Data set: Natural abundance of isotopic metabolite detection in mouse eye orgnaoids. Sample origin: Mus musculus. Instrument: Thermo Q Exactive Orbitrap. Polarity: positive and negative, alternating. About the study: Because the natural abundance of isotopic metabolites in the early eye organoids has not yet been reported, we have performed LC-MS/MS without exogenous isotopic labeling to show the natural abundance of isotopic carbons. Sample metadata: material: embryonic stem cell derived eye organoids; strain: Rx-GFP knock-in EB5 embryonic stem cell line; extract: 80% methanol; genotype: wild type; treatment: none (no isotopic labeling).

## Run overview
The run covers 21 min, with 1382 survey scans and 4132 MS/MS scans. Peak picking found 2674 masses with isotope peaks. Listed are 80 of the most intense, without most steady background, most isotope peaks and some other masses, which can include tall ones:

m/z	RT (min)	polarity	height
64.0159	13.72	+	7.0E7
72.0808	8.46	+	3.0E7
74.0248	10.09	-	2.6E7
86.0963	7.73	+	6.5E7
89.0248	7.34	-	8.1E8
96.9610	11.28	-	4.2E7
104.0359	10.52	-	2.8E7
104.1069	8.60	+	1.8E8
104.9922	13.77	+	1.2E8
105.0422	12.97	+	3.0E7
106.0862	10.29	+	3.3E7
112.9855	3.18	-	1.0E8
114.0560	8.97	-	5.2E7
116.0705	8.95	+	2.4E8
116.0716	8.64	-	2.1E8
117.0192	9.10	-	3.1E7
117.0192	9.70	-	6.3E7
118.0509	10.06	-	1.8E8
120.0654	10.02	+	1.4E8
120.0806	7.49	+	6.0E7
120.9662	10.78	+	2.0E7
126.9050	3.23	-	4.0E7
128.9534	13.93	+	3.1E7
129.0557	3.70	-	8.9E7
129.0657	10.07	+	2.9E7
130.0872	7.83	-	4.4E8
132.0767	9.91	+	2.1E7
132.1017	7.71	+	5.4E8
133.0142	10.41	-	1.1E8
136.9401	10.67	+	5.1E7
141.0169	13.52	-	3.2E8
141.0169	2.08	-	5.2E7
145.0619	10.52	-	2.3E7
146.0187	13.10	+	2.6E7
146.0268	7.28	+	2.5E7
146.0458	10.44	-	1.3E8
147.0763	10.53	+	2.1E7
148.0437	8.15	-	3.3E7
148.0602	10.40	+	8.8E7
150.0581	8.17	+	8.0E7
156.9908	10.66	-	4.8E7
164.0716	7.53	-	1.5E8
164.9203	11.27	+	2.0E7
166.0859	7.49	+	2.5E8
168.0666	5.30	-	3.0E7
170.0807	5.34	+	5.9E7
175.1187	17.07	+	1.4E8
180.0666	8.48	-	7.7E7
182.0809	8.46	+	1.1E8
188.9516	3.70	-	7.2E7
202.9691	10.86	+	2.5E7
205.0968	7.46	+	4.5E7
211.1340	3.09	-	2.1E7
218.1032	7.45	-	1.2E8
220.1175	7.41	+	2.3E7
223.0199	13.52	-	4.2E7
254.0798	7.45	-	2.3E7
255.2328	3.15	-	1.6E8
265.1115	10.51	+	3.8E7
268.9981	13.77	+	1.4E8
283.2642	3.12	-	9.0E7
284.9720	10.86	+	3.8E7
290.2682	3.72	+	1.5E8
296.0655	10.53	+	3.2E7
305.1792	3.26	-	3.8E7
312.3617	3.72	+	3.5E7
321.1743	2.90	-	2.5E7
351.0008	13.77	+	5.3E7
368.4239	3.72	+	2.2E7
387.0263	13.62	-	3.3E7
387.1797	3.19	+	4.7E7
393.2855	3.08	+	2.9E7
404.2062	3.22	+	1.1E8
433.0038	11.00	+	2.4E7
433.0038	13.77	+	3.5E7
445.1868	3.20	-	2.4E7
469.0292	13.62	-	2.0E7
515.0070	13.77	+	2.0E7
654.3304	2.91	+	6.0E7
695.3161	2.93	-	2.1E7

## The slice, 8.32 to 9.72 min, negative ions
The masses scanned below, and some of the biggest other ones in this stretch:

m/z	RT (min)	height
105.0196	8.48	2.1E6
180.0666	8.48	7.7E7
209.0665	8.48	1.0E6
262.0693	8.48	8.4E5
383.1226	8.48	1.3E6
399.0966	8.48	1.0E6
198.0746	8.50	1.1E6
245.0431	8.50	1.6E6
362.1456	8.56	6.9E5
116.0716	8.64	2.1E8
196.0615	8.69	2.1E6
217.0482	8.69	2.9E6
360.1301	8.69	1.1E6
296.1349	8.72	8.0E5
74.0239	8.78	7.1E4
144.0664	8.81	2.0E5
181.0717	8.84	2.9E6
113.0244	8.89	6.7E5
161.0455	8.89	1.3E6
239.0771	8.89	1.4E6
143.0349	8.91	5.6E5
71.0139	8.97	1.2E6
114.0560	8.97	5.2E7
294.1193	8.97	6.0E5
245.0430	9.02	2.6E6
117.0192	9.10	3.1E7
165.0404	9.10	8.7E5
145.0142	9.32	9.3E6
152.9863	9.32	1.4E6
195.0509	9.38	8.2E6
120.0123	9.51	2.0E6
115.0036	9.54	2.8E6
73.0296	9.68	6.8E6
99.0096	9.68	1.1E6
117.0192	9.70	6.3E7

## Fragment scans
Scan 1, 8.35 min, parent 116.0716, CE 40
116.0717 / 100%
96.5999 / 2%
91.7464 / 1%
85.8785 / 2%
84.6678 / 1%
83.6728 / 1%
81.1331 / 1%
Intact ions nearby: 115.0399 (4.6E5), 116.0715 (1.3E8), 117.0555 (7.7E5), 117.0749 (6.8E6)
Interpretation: The ion is C5H10NO2-. This scan alone may not settle the call.

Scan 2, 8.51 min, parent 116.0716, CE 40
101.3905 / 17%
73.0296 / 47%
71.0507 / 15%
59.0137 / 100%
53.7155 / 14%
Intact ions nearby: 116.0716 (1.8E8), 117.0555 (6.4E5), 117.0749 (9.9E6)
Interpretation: The ion is C5H10NO2-.
Annotated peaks:
- 73.0296 C3H5O2- loss of C2H5N
- 71.0507 C4H7O- loss of CH3NO
- 59.0137 C2H3O2- loss of C3H7N

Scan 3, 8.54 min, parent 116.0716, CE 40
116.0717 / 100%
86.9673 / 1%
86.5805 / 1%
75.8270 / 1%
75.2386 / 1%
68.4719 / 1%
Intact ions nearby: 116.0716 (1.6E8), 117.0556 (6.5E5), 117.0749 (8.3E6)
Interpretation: The ion is C5H10NO2-. This scan alone may not settle the call.

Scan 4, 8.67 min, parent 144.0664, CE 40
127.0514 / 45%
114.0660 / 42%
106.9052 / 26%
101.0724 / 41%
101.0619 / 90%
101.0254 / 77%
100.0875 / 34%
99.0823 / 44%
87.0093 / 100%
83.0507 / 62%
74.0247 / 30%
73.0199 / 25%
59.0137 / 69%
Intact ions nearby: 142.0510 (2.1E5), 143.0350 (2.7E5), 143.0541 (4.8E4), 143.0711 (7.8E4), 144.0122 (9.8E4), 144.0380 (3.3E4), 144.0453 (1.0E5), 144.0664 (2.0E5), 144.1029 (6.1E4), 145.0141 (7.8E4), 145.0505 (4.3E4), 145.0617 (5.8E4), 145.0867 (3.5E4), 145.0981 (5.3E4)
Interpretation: The ion is C6H10NO3-. This scan alone may not settle the call. The spectrum may be mixed.

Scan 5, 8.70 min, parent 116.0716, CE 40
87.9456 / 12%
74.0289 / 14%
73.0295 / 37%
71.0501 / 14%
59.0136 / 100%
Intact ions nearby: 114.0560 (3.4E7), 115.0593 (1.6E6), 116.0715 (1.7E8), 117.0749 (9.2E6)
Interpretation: The ion is C5H10NO2-.
Annotated peaks:
- 73.0295 C3H5O2- loss of C2H5N
- 71.0501 C4H7O- loss of CH3NO
- 59.0136 C2H3O2- loss of C3H7N

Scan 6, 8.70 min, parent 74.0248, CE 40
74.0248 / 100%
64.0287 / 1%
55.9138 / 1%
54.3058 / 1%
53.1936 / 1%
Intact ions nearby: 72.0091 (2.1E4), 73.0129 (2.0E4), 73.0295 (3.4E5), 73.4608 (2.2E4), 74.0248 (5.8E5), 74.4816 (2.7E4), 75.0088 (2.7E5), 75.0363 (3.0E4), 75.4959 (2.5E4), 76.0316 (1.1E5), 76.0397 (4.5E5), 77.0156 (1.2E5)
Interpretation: Best ion formula, uncertain: C2H4NO2-. May be an in-source fragment.

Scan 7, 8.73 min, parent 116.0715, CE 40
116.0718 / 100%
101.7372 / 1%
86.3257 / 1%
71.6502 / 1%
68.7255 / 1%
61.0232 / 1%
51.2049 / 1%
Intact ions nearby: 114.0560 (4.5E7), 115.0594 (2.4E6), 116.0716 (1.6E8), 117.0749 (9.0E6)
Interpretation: The ion is C5H10NO2-. This scan alone may not settle the call.

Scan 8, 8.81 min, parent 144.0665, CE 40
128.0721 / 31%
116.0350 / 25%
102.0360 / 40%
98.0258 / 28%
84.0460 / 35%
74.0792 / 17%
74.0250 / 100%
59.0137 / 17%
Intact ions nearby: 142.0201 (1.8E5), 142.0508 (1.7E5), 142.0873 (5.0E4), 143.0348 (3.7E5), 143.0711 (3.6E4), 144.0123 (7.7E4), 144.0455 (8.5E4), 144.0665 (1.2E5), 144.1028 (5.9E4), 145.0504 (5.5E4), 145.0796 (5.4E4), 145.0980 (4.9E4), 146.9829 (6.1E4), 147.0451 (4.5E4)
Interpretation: The ion is C6H10NO3-. Likely class: Carboxylic acids and derivatives.
Annotated peaks:
- 116.0350 C4H6NO3- loss of C2H4
- 84.0460 C4H6NO- loss of C2H4O2
- 74.0250 C2H4NO2- loss of C4H6O
- 59.0137 C2H3O2- loss of C4H7NO

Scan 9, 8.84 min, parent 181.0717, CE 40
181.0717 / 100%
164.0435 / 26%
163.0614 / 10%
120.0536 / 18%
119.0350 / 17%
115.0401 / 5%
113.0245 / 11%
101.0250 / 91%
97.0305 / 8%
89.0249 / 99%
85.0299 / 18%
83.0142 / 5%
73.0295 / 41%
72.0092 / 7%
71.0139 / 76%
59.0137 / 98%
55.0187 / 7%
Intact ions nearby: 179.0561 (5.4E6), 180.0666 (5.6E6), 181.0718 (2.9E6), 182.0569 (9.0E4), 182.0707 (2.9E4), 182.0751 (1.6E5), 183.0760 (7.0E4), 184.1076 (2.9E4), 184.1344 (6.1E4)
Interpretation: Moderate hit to Mannitol, OCC(O)C(O)C(O)C(O)CO; C6H14O6 as [M-H]-. The formula is firmer than the structure.
Annotated peaks:
- 181.0717 C6H13O6- precursor
- 163.0614 C6H11O5- loss of H2O
- 119.0350 C4H7O4- loss of C2H6O2
- 115.0401 C5H7O3-
- 113.0245 C5H5O3-
- 101.0250 C4H5O3-
- 89.0249 C3H5O3- loss of C3H8O3
- 85.0299 C4H5O2-
- 83.0142 C4H3O2-
- 73.0295 C3H5O2-
- 71.0139 C3H3O2-
- 59.0137 C2H3O2-
- 55.0187 C3H3O-

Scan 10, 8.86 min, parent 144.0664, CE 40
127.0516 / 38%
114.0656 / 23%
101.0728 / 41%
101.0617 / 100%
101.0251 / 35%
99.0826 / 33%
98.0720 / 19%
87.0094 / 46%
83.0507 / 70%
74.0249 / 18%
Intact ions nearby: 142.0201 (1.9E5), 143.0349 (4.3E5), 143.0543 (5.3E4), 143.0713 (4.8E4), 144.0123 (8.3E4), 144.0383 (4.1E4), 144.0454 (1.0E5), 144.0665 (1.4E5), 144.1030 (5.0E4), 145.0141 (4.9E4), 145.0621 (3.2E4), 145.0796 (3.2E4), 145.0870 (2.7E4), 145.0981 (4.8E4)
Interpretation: The ion is C6H10NO3-.
Annotated peaks:
- 101.0617 C5H9O2- loss of HNCO
- 101.0251 C4H5O3- loss of C2H5N
- 87.0094 C3H3O3- loss of C3H7N
- 83.0507 C5H7O- loss of CH3NO2
- 74.0249 C2H4NO2- loss of C4H6O

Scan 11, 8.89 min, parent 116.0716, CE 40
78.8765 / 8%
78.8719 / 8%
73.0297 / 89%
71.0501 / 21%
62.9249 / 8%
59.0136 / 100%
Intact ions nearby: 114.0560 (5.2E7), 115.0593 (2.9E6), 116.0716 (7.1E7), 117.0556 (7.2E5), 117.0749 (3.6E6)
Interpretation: The ion is C5H10NO2-.
Annotated peaks:
- 73.0297 C3H5O2- loss of C2H5N
- 71.0501 C4H7O- loss of CH3NO
- 59.0136 C2H3O2- loss of C3H7N

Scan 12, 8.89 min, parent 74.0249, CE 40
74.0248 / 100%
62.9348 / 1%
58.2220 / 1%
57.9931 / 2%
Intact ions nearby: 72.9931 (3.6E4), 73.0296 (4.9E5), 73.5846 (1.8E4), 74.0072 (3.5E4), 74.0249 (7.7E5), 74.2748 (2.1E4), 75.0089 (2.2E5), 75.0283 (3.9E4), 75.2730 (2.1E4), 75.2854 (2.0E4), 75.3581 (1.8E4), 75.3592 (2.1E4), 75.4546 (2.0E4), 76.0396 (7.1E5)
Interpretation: The ion is C2H4NO2-. May be an in-source fragment.

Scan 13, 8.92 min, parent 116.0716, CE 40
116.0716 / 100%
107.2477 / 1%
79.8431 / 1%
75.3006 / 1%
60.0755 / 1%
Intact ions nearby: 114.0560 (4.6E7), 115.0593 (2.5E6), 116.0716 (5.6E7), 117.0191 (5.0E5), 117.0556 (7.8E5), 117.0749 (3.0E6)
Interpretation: The ion is C5H10NO2-. This scan alone may not settle the call.

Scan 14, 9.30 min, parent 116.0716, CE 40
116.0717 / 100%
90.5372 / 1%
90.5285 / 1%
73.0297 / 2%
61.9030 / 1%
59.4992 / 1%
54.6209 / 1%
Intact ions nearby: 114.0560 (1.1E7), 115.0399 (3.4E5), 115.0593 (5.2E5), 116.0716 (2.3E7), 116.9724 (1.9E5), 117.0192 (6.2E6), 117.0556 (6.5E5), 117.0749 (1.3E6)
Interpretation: The ion is C5H10NO2-. This scan alone may not settle the call.

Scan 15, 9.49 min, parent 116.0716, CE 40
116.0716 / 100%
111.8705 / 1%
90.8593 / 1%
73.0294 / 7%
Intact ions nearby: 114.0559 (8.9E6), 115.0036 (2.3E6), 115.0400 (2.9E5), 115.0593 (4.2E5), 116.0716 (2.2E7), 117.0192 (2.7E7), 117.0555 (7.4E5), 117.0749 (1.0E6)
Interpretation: The ion is C5H10NO2-.
Annotated peaks:
- 116.0716 C5H10NO2- precursor
- 73.0294 C3H5O2- loss of C2H5N

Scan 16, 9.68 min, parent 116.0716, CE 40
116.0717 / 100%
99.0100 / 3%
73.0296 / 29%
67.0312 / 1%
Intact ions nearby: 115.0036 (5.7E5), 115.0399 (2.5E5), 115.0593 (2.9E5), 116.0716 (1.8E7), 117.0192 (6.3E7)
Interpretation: The ion is C5H10NO2-. Likely class: Carboxylic acids and derivatives.
Annotated peaks:
- 116.0717 C5H10NO2- precursor
- 73.0296 C3H5O2- loss of C2H5N

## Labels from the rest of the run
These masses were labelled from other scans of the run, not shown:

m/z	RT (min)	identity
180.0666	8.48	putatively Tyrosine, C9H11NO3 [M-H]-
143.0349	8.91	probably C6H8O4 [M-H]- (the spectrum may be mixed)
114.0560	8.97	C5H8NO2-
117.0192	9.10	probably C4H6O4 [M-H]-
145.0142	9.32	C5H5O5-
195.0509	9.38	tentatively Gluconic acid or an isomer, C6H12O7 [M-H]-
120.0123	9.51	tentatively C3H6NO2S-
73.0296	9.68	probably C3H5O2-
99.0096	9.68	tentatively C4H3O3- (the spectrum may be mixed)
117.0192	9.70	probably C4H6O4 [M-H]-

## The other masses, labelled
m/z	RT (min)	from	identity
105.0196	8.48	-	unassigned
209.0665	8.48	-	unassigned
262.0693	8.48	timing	probably [M-H+CH3COONa]- of the molecule that gives 180.0666 (putatively Tyrosine)
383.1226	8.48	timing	probably [2M+Na-2H]- of the molecule that gives 180.0666 (putatively Tyrosine)
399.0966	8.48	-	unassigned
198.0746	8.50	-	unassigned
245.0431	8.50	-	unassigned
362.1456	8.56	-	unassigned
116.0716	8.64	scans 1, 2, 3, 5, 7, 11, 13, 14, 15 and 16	probably C5H10NO2-
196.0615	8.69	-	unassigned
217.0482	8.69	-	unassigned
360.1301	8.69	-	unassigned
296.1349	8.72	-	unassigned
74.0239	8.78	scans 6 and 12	tentatively C2H4NO2-
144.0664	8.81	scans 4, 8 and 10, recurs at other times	probably C6H10NO3- (the spectrum may be mixed) (perhaps background, or a peak's tail)
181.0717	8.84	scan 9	tentatively Mannitol or an isomer, C6H14O6 [M-H]-
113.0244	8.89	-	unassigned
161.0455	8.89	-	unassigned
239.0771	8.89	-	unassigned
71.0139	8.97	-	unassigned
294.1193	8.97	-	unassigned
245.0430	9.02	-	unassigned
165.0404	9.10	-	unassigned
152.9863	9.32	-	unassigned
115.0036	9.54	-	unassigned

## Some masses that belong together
- At 8.48 min, 3 masses probably come from one molecule, putatively Tyrosine (C9H11NO3): 180.0666 [M-H]-, 262.0693 [M-H+CH3COONa]- and 383.1226 [2M+Na-2H]-.